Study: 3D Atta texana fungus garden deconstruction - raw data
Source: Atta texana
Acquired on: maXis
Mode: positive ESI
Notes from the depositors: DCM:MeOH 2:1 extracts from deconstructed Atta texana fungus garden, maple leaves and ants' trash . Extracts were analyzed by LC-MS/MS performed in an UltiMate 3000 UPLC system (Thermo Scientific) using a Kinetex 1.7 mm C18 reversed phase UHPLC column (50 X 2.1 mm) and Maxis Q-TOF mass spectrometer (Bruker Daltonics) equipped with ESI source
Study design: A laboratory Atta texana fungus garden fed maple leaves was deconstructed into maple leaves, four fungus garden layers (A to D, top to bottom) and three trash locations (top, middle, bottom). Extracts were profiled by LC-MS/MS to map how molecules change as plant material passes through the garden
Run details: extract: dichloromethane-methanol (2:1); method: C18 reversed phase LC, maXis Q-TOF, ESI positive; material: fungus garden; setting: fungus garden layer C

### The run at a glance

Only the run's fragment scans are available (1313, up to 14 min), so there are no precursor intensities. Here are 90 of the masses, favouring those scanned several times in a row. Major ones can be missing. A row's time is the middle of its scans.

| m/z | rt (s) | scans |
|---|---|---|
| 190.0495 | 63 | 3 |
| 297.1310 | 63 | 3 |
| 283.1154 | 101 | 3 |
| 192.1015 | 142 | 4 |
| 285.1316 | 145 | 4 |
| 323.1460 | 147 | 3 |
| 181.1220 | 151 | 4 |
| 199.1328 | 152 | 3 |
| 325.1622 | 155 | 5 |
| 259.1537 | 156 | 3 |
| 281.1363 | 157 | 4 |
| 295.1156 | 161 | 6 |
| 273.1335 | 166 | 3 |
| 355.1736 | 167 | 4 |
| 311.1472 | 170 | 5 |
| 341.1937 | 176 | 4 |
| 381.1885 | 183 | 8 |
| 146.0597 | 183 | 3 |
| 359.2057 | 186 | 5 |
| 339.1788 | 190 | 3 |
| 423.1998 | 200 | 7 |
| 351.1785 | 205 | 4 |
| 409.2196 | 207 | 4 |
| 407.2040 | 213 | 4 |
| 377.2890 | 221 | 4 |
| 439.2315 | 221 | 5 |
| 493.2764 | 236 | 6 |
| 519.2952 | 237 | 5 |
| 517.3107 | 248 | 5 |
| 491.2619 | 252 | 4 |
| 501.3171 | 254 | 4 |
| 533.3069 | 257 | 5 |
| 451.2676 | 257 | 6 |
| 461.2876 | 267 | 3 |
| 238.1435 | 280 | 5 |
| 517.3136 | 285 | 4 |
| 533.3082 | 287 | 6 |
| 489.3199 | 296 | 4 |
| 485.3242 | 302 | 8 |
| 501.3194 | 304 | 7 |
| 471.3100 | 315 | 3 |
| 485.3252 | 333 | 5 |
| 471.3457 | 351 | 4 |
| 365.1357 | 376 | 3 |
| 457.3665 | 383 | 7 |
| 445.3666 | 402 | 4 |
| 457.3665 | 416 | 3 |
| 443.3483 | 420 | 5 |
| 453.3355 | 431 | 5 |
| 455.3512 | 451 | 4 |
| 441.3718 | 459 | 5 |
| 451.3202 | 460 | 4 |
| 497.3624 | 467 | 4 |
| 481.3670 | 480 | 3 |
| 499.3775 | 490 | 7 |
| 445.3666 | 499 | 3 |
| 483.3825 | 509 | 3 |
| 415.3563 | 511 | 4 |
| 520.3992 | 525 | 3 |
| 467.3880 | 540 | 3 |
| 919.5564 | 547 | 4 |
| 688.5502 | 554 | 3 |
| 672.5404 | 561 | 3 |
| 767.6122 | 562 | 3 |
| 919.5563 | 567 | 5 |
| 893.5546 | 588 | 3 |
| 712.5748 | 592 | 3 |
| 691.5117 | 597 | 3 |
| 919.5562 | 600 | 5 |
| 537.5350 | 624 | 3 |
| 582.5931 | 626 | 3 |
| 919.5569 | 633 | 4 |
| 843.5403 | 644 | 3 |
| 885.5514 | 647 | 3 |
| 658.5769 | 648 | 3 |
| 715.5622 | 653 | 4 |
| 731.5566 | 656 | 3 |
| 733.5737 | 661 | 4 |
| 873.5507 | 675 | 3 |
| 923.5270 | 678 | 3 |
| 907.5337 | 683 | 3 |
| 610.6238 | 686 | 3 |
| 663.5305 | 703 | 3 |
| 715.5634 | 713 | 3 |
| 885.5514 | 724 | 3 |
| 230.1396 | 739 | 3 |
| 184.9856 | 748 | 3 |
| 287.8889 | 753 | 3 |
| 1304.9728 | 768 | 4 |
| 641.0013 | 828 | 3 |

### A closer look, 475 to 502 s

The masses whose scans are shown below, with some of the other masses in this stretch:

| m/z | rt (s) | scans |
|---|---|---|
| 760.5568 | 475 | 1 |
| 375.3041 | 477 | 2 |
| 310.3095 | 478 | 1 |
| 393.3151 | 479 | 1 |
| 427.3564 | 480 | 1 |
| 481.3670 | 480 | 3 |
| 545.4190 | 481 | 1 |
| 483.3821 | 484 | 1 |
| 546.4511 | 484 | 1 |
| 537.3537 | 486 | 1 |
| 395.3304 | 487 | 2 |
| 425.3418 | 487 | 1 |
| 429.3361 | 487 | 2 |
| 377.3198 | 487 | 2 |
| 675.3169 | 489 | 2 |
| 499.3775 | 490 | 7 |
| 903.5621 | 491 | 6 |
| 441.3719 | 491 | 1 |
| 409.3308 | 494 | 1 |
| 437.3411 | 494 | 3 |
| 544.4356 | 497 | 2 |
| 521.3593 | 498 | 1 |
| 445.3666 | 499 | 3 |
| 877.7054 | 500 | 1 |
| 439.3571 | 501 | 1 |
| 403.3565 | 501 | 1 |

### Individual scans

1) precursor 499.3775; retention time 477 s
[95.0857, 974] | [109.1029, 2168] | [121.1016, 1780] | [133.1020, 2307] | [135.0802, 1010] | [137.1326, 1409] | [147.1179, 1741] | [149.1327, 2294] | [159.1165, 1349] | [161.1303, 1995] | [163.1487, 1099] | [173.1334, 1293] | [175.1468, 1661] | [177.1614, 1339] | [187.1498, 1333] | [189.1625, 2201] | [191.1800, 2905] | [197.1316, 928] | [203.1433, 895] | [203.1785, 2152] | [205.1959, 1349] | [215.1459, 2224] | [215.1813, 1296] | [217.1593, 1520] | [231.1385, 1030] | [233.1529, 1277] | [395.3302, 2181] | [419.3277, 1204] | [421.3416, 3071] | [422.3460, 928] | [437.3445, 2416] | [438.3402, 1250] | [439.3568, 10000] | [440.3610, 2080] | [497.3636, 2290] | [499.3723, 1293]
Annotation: The ion is C32H51O4+. (p = 1.00). Class: Prenol lipids.
Peak assignments:
m/z 499.3723 C32H51O4+ precursor
m/z 439.3568 C30H47O2+ (loss of C2H4O2)
m/z 395.3302 C28H43O+
m/z 233.1529 C15H21O2+
m/z 231.1385 C15H19O2+
m/z 217.1593 C15H21O+
m/z 205.1959 C15H25+
m/z 203.1785 C15H23+
m/z 203.1433 C14H19O+
m/z 197.1316 C15H17+
m/z 191.1800 C14H23+
m/z 163.1487 C12H19+
m/z 159.1165 C12H15+
m/z 149.1327 C11H17+
m/z 137.1326 C10H17+
m/z 135.0802 C9H11O+
m/z 95.0857 C7H11+

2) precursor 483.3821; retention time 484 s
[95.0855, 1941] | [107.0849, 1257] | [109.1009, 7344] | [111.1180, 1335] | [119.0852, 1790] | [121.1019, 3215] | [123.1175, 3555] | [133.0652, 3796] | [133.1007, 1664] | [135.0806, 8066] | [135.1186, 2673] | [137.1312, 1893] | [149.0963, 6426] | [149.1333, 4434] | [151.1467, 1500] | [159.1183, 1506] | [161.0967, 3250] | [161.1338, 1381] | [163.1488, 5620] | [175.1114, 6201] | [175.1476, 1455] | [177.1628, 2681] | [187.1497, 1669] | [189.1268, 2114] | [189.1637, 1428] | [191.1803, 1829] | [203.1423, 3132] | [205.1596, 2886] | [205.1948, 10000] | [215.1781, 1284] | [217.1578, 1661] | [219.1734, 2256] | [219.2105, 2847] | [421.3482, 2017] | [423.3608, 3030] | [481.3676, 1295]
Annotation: Ion C32H51O3+, likely [M+H]+ of C32H50O3; structure open. (p = 0.98). Class: Prenol lipids.
Peak assignments:
m/z 423.3608 C30H47O+ (loss of C2H4O2)
m/z 421.3482 C30H45O+ (loss of C2H6O2)
m/z 219.2105 C16H27+
m/z 219.1734 C15H23O+
m/z 217.1578 C15H21O+
m/z 215.1781 C16H23+
m/z 205.1948 C15H25+
m/z 205.1596 C14H21O+
m/z 203.1423 C14H19O+
m/z 191.1803 C14H23+
m/z 189.1637 C14H21+
m/z 189.1268 C13H17O+
m/z 177.1628 C13H21+
m/z 175.1476 C13H19+
m/z 175.1114 C12H15O+
m/z 163.1488 C12H19+
m/z 161.0967 C11H13O+
m/z 149.1333 C11H17+
m/z 149.0963 C10H13O+
m/z 135.0806 C9H11O+
m/z 133.0652 C9H9O+
m/z 123.1175 C9H15+
m/z 119.0852 C9H11+
m/z 109.1009 C8H13+
m/z 107.0849 C8H11+
m/z 95.0855 C7H11+

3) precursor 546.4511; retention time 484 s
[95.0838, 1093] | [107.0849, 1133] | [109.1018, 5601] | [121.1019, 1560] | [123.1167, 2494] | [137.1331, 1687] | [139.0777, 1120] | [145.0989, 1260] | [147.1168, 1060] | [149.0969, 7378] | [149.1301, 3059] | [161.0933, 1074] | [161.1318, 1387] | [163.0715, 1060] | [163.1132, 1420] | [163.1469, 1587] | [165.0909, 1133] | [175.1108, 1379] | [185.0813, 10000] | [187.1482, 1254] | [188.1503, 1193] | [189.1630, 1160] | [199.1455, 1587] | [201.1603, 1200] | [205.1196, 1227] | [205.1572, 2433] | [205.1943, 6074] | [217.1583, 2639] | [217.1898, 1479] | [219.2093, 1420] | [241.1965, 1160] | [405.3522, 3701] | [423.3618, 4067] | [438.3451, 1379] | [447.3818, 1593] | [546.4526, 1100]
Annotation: Ion formula probably C34H60NO4+. (p = 0.86).
Peak assignments:
m/z 546.4526 C34H60NO4+ precursor
m/z 447.3818 C29H51O3+ (loss of C5H9NO)
m/z 217.1583 C15H21O+
m/z 205.1943 C15H25+
m/z 189.1630 C14H21+
m/z 187.1482 C14H19+
m/z 185.0813 C9H13O4+
m/z 175.1108 C12H15O+
m/z 165.0909 C10H13O2+
m/z 161.1318 C12H17+
m/z 149.0969 C10H13O+
m/z 137.1331 C10H17+
m/z 123.1167 C9H15+
m/z 109.1018 C8H13+
m/z 107.0849 C8H11+

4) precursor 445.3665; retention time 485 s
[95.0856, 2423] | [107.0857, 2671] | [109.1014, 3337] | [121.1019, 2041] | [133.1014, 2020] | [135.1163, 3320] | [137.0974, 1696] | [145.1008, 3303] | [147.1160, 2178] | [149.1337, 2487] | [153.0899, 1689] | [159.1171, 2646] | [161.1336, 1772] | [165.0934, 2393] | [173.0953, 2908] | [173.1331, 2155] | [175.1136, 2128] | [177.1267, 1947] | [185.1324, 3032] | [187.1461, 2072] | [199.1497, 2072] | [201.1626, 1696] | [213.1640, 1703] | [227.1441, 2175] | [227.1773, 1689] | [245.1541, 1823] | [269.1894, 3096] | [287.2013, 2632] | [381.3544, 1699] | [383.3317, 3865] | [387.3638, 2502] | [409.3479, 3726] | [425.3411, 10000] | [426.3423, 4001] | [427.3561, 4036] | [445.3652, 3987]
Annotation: The ion is C29H49O3+. (p = 0.96). Class: Steroids and steroid derivatives.
Peak assignments:
m/z 445.3652 C29H49O3+ precursor
m/z 427.3561 C29H47O2+ (loss of H2O)
m/z 409.3479 C29H45O+ (loss of 2 H2O)
m/z 387.3638 C27H47O+ (loss of C2H2O2)
m/z 383.3317 C27H43O+ (loss of C2H6O2)
m/z 287.2013 C19H27O2+
m/z 245.1541 C16H21O2+
m/z 213.1640 C16H21+
m/z 201.1626 C15H21+
m/z 185.1324 C14H17+
m/z 177.1267 C12H17O+
m/z 173.0953 C12H13O+
m/z 159.1171 C12H15+
m/z 135.1163 C10H15+
m/z 109.1014 C8H13+
m/z 107.0857 C8H11+
m/z 95.0856 C7H11+

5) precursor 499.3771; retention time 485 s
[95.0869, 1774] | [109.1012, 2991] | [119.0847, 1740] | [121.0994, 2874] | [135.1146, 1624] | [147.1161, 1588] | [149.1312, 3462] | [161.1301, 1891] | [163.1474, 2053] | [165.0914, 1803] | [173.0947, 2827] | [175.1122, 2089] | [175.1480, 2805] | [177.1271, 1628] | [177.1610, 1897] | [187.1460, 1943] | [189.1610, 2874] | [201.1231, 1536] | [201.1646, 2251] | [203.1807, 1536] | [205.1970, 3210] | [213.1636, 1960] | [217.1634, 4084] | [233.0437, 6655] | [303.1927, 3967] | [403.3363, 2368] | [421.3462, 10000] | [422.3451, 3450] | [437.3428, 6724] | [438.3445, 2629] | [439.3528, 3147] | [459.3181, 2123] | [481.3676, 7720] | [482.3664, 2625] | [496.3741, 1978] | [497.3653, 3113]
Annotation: The ion is C32H51O4+. A better scan would help confirm this.

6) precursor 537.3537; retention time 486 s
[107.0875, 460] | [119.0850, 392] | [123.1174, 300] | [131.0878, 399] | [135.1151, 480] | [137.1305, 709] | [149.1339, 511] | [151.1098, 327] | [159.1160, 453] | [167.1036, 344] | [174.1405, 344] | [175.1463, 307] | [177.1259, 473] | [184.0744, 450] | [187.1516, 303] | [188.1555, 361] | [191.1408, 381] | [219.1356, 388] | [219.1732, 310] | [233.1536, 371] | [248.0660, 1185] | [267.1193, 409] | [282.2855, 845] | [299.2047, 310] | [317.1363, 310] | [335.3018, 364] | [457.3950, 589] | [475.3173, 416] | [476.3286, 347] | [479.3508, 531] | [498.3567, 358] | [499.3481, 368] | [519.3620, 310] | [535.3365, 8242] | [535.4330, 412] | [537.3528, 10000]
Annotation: Ion formula probably C32H50NaO5+.

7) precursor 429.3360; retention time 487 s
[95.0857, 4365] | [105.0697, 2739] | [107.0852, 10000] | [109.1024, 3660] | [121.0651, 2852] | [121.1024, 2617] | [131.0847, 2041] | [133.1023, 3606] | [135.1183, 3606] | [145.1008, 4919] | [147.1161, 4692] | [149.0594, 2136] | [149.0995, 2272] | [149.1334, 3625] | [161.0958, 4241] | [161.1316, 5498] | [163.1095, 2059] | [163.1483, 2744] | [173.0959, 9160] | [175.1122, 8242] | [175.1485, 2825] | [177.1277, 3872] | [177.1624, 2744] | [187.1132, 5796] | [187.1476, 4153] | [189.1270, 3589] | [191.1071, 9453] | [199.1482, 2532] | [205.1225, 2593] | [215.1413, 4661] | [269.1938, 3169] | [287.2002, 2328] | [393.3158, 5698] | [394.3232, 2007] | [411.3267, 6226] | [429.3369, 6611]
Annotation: Ion C28H45O3+, likely [M+H]+ of C28H44O3; structure open. (p = 0.76). Class: Steroids and steroid derivatives.
Peak assignments:
m/z 429.3369 C28H45O3+ precursor
m/z 411.3267 C28H43O2+ (loss of H2O)
m/z 394.3232 C28H42O+•
m/z 393.3158 C28H41O+ (loss of 2 H2O)
m/z 287.2002 C19H27O2+
m/z 205.1225 C13H17O2+
m/z 199.1482 C15H19+
m/z 191.1071 C12H15O2+
m/z 189.1270 C13H17O+
m/z 187.1476 C14H19+
m/z 177.1277 C12H17O+
m/z 175.1485 C13H19+
m/z 175.1122 C12H15O+
m/z 173.0959 C12H13O+
m/z 163.1483 C12H19+
m/z 161.1316 C12H17+
m/z 161.0958 C11H13O+
m/z 149.0594 C9H9O2+
m/z 131.0847 C10H11+
m/z 121.0651 C8H9O+
m/z 107.0852 C8H11+
m/z 105.0697 C8H9+
m/z 95.0857 C7H11+
Possible structures for C28H44O3 [M+H]+ (probability):
Ergosterol peroxide, CC(C)C(C)C=CC(C)C1CCC2C1(C)CCC1C23C=CC2(CC(O)CCC12C)OO3, p=30%
CC(C)CC=CC(C)C1CCC2C1(C)CCC1C23C=CC2(CC(C)(O)CCC12C)OO3, p=9%
CC(C)C(C)C=CC(C)C1CCC2(C)C1CCC1C3(C)CCC(O)CC34C=CC12OO4, p=4%
other, p=57%

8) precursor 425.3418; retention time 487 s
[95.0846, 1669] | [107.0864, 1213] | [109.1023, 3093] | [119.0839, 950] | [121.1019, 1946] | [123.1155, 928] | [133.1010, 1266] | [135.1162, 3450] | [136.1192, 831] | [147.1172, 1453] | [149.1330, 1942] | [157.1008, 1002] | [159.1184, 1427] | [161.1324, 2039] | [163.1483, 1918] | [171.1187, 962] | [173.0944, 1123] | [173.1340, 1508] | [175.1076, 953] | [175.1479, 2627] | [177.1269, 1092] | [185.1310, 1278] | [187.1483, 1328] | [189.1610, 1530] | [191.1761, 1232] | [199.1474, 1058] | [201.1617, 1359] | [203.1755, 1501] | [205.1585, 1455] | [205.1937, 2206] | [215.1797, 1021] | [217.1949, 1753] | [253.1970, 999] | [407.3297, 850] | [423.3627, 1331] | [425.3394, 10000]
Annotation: The ion is C29H45O2+.

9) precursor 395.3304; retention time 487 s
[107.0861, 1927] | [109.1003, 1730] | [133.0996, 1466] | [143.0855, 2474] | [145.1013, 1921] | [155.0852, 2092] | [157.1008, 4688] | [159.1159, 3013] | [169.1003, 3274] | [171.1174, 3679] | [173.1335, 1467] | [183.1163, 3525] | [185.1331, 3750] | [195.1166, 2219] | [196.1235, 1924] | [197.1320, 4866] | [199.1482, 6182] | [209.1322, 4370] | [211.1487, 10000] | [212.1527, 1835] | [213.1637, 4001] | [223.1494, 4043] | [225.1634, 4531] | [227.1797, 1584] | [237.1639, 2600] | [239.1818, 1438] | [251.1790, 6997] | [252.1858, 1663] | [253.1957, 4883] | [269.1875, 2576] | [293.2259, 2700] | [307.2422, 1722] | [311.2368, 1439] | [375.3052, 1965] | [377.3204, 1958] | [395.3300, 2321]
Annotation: The ion is C28H43O+. (p = 1.00). Class: Steroids and steroid derivatives.
Peak assignments:
m/z 395.3300 C28H43O+ precursor
m/z 377.3204 C28H41+ (loss of H2O)
m/z 311.2368 C22H31O+ (loss of C6H12)
m/z 307.2422 C23H31+ (loss of C5H12O)
m/z 293.2259 C22H29+
m/z 253.1957 C19H25+
m/z 252.1858 C19H24+•
m/z 251.1790 C19H23+
m/z 237.1639 C18H21+
m/z 227.1797 C17H23+
m/z 225.1634 C17H21+
m/z 213.1637 C16H21+
m/z 211.1487 C16H19+
m/z 209.1322 C16H17+
m/z 199.1482 C15H19+
m/z 197.1320 C15H17+
m/z 196.1235 C15H16+•
m/z 195.1166 C15H15+
m/z 185.1331 C14H17+
m/z 183.1163 C14H15+
m/z 171.1174 C13H15+
m/z 169.1003 C13H13+
m/z 159.1159 C12H15+
m/z 157.1008 C12H13+
m/z 155.0852 C12H11+
m/z 143.0855 C11H11+
m/z 109.1003 C8H13+
m/z 107.0861 C8H11+
Possible structures (probability):
Cerevisterol, CC(C)C(C)C=CC(C)C1CCC2C3=CC(O)C4(O)CC(O)CCC4(C)C3CCC21C as [M+H-2H2O]+, p=17%
ergosta-5,7,22,24(28)-tetraen-3beta-ol, C=C(C=CC(C)C1CCC2C3=CC=C4CC(O)CCC4(C)C3CCC21C)C(C)C as [M+H]+, p=14%
2beta,3beta,12alpha-trihydroxyergosta-7,22-diene, CC(C)C(C)C=CC(C)C1CCC2C3=CCC4CC(O)C(O)CC4(C)C3CC(O)C21C as [M+H-2H2O]+, p=6%
other, p=63%

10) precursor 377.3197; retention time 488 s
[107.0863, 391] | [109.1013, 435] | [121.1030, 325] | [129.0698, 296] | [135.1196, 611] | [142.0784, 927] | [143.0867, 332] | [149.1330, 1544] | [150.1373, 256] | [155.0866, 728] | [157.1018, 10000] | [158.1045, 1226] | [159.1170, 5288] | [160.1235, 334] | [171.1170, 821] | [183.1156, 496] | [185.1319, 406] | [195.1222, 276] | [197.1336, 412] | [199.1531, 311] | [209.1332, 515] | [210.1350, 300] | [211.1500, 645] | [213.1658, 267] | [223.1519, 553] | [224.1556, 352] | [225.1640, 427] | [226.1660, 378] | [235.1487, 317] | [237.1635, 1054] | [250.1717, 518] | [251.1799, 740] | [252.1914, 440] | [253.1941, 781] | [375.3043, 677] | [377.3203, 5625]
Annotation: Ion formula probably C28H41+. (p = 0.75).
Peak assignments:
m/z 377.3203 C28H41+ precursor
m/z 253.1941 C19H25+
m/z 251.1799 C19H23+
m/z 237.1635 C18H21+
m/z 225.1640 C17H21+
m/z 209.1332 C16H17+
m/z 185.1319 C14H17+
m/z 171.1170 C13H15+
m/z 159.1170 C12H15+
m/z 157.1018 C12H13+
m/z 149.1330 C11H17+
m/z 109.1013 C8H13+

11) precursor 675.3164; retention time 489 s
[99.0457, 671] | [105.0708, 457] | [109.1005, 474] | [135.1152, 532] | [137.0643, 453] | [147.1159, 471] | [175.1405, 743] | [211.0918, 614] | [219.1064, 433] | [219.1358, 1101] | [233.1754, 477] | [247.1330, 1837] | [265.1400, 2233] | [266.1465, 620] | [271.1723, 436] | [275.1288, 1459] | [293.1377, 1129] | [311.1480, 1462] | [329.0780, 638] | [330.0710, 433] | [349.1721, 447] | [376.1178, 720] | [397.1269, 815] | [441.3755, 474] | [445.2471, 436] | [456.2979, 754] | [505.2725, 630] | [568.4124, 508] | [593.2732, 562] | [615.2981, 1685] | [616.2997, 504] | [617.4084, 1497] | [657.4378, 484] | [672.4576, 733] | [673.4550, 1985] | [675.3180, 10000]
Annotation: Ion formula probably C40H43N4O6+. A better scan would help confirm this. (p = 0.78).
Peak assignments:
m/z 675.3180 C40H43N4O6+ precursor
m/z 615.2981 C38H39N4O4+ (loss of C2H4O2)
m/z 593.2732 C35H37N4O5+ (loss of C5H6O)
m/z 505.2725 C35H37O3+
m/z 445.2471 C28H33N2O3+
m/z 397.1269 C20H19N3O6+•
m/z 376.1178 C22H18NO5+
m/z 330.0710 C15H12N3O6+
m/z 329.0780 C16H13N2O6+
m/z 311.1480 C16H23O6+
m/z 293.1377 C16H21O5+
m/z 265.1400 C10H21N2O6+
m/z 247.1330 C15H19O3+
m/z 219.1358 C12H17N3O+•
m/z 211.0918 C6H15N2O6+
m/z 109.1005 C8H13+

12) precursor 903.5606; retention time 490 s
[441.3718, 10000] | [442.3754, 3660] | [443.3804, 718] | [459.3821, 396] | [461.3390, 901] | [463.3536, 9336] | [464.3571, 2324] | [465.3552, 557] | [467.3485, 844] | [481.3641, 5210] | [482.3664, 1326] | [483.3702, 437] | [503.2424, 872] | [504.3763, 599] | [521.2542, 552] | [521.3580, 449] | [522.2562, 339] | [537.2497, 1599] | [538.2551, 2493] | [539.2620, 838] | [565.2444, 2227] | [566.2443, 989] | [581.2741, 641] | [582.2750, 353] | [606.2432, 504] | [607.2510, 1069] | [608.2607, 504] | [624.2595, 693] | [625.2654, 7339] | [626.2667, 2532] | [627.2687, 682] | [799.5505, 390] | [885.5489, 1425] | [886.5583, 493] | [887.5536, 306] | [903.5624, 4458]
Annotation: Ion C55H75N4O7+, likely [M+H]+ of C55H74N4O7; structure open. (p = 0.78). Class: Tetrapyrroles and derivatives.
Peak assignments:
m/z 903.5624 C55H75N4O7+ precursor
m/z 885.5489 C55H73N4O6+ (loss of H2O)
m/z 625.2654 C35H37N4O7+
m/z 608.2607 C37H38NO7+
m/z 581.2741 C34H37N4O5+
m/z 565.2444 C33H33N4O5+
m/z 538.2551 C29H36N3O7+
m/z 537.2497 C32H33N4O4+
m/z 521.3580 C29H49N2O6+
m/z 481.3641 C27H49N2O5+
m/z 467.3485 C26H47N2O5+
m/z 463.3536 C27H47N2O4+
m/z 441.3718 C30H49O2+
Possible structures for C55H74N4O7 [M+H]+ (probability):
CCC1=C(C)C2=NC1=CC1=C(C)C3=C(O)C(O)(C(=O)OC)C(=C4NC(=CC5=NC(=C2)C(C(C)=O)=C5C)C(C)C4CCC(=O)OCC=C(C)CCCC(C)CCCC(C)CCCC(C)C)C3=N1, p=7%
CCC1=C(C)C2=NC1=CC1=NC3=C(C4=NC(=CC5=NC(=C2)C(CC)=C5C)C(C)C4CCC(=O)OCC=C(C)CCCC(C)CCCC(C)CCCC(C)C)C(O)(C(=O)OC)OC(=O)C3=C1C (in silico), p=4%
other, p=89%

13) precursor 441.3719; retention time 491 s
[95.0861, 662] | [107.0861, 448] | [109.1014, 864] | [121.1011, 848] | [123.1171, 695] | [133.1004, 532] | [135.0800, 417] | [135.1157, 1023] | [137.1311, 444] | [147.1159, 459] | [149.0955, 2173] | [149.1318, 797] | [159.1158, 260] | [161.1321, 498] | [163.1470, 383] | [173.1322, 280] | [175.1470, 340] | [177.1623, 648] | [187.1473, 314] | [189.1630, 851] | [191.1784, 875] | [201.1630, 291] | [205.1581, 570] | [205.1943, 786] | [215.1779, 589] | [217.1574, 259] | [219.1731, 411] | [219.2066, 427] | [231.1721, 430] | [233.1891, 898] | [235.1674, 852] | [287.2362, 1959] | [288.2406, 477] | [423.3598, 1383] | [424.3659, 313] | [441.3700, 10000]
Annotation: [M+H]+ of C30H48O2, probably 11-oxo-alpha-amyrin, CC1CCC2(C)CCC3(C)C(=CC(=O)C4C5(C)CCC(O)C(C)(C)C5CCC43C)C2C1C. (p = 0.71). Class: Prenol lipids.
Peak assignments:
m/z 441.3700 C30H49O2+ precursor
m/z 423.3598 C30H47O+ (loss of H2O)
m/z 287.2362 C20H31O+
m/z 233.1891 C16H25O+
m/z 219.1731 C15H23O+
m/z 217.1574 C15H21O+
m/z 205.1943 C15H25+
m/z 205.1581 C14H21O+
m/z 201.1630 C15H21+
m/z 191.1784 C14H23+
m/z 189.1630 C14H21+
m/z 187.1473 C14H19+
m/z 175.1470 C13H19+
m/z 163.1470 C12H19+
m/z 161.1321 C12H17+
m/z 159.1158 C12H15+
m/z 149.1318 C11H17+
m/z 149.0955 C10H13O+
m/z 135.1157 C10H15+
m/z 135.0800 C9H11O+
m/z 123.1171 C9H15+
m/z 109.1014 C8H13+
m/z 107.0861 C8H11+
m/z 95.0861 C7H11+
Possible structures for C30H48O2 [M+H]+ (probability):
11-oxo-alpha-amyrin, CC1CCC2(C)CCC3(C)C(=CC(=O)C4C5(C)CCC(O)C(C)(C)C5CCC43C)C2C1C, p=71%
11-oxo-beta-amyrin, CC1(C)CCC2(C)CCC3(C)C(=CC(=O)C4C5(C)CCC(O)C(C)(C)C5CCC43C)C2C1, p=16%
other, p=13%

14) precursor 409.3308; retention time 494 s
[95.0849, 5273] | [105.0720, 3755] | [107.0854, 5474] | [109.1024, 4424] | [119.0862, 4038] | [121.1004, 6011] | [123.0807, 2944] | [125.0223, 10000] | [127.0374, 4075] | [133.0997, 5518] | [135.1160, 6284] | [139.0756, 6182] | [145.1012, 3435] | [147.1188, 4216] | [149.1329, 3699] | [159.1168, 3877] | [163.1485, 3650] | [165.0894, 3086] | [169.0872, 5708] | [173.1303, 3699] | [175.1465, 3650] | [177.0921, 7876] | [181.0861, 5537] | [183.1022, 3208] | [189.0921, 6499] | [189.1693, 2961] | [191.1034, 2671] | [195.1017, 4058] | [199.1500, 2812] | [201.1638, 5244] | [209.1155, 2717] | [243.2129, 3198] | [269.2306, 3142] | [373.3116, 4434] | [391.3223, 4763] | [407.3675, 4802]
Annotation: Small ions: 163.1485 C12H19+, 159.1168 C12H15+, 149.1329 C11H17+, 135.1160 C10H15+, 123.0807 C8H11O+, 119.0862 C9H11+, 107.0854 C8H11+, 95.0849 C7H11+.

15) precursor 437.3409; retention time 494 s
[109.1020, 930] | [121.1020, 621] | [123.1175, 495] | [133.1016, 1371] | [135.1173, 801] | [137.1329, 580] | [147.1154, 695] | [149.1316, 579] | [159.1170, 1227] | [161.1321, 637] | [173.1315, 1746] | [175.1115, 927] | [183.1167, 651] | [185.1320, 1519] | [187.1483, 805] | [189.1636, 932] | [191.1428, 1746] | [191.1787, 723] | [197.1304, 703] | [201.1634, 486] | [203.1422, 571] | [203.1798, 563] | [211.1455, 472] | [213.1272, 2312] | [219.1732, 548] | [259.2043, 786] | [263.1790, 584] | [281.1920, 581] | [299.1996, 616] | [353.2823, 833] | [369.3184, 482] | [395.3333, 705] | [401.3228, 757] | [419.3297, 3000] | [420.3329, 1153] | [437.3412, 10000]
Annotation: Ion C30H45O2+, likely [M+H]+ of C30H44O2; structure open. (p = 0.80). Class: Prenol lipids.
Peak assignments:
m/z 437.3412 C30H45O2+ precursor
m/z 419.3297 C30H43O+ (loss of H2O)
m/z 353.2823 C25H37O+ (loss of C5H8O)
m/z 299.1996 C20H27O2+
m/z 263.1790 C20H23+
m/z 259.2043 C18H27O+
m/z 219.1732 C15H23O+
m/z 213.1272 C15H17O+
m/z 203.1798 C15H23+
m/z 203.1422 C14H19O+
m/z 201.1634 C15H21+
m/z 191.1787 C14H23+
m/z 191.1428 C13H19O+
m/z 189.1636 C14H21+
m/z 187.1483 C14H19+
m/z 185.1320 C14H17+
m/z 183.1167 C14H15+
m/z 175.1115 C12H15O+
m/z 161.1321 C12H17+
m/z 159.1170 C12H15+
m/z 149.1316 C11H17+
m/z 137.1329 C10H17+
m/z 135.1173 C10H15+
m/z 123.1175 C9H15+
m/z 109.1020 C8H13+

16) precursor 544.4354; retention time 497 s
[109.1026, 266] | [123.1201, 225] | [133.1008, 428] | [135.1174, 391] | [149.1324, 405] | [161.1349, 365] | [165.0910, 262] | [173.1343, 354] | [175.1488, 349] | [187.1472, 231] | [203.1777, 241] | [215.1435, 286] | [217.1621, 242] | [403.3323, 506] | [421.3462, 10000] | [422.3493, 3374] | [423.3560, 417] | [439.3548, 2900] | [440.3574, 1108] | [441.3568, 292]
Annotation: Ion C34H58NO4+, likely [M+NH4]+ of C34H54O4; structure open. Some main peaks are unassigned, so the spectrum may be mixed.

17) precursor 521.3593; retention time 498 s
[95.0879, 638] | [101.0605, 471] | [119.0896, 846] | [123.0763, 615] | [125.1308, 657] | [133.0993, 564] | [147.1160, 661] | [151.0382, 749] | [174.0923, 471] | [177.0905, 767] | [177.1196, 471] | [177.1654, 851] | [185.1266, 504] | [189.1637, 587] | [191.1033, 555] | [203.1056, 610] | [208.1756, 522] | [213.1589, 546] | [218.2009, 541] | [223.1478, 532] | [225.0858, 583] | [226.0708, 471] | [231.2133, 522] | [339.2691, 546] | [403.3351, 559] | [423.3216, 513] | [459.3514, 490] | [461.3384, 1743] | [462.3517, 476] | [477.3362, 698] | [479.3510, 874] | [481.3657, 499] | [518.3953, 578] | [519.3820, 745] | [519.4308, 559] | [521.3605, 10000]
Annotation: Ion formula probably C32H50NaO4+. (p = 0.73).
Peak assignments:
m/z 521.3605 C32H50NaO4+ precursor
m/z 461.3384 C30H46NaO2+ (loss of C2H4O2)
m/z 423.3216 C27H44NaO2+ (loss of C5H6O2)
m/z 339.2691 C24H35O+
m/z 223.1478 C17H19+
m/z 203.1056 C13H15O2+
m/z 191.1033 C10H16NaO2+
m/z 189.1637 C14H21+
m/z 177.0905 C11H13O2+
m/z 151.0382 C8H7O3+
m/z 101.0605 C5H9O2+
Possible structures for C32H50O4 [M+Na]+ (probability):
CC(=O)OC1CCC2(C)C(CCC3(C)C2CC=C2C4CC(C)(C)CCC4(C)CCC23C)C1(C)C(=O)O, p=24%
other, p=76%

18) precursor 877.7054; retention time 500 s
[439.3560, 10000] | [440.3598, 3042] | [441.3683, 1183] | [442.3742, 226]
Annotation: Ion C60H93O4+, likely [2M+H]+ of C30H46O2; structure open. (p = 0.85). Class: Prenol lipids. This ion alone may not settle the call.
Peak assignments:
m/z 439.3560 C30H47O2+

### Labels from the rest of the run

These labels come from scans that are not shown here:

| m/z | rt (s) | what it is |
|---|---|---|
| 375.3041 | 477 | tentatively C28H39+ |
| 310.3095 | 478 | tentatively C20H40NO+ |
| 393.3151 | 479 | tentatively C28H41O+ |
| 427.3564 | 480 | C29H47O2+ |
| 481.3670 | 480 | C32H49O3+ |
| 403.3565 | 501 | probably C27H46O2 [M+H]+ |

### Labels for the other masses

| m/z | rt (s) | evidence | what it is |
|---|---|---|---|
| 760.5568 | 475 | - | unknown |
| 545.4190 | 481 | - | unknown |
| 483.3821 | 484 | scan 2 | probably C32H50O3 [M+H]+ |
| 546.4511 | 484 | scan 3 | tentatively C34H60NO4+ |
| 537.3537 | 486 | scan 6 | tentatively C32H50NaO5+ |
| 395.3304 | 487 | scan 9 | C28H43O+ |
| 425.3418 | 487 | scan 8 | probably C29H45O2+ |
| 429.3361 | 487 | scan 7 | probably C28H44O3 [M+H]+ |
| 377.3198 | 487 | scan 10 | tentatively C28H41+ |
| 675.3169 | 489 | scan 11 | tentatively C40H43N4O6+ |
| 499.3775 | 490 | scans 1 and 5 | C32H51O4+ |
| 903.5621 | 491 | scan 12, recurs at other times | probably C55H74N4O7 [M+H]+ (perhaps background, or a peak's tail) |
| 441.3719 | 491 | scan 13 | likely 11-oxo-alpha-amyrin, C30H48O2 [M+H]+ |
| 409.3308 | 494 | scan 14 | unknown |
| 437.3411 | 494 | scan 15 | probably C30H44O2 [M+H]+ |
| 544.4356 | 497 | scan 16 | probably C34H54O4 [M+NH4]+ (the spectrum may be mixed) |
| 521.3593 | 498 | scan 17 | tentatively C32H50NaO4+ |
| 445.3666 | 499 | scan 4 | C29H49O3+ |
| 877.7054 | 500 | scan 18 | probably C30H46O2 [2M+H]+ |
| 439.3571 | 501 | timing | probably [M+H]+ of the molecule that gives 877.7054 (C30H46O2) |

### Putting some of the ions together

- At 500 s, 2 masses probably come from one molecule, C30H46O2: 877.7054 [2M+H]+ and 439.3571 [M+H]+.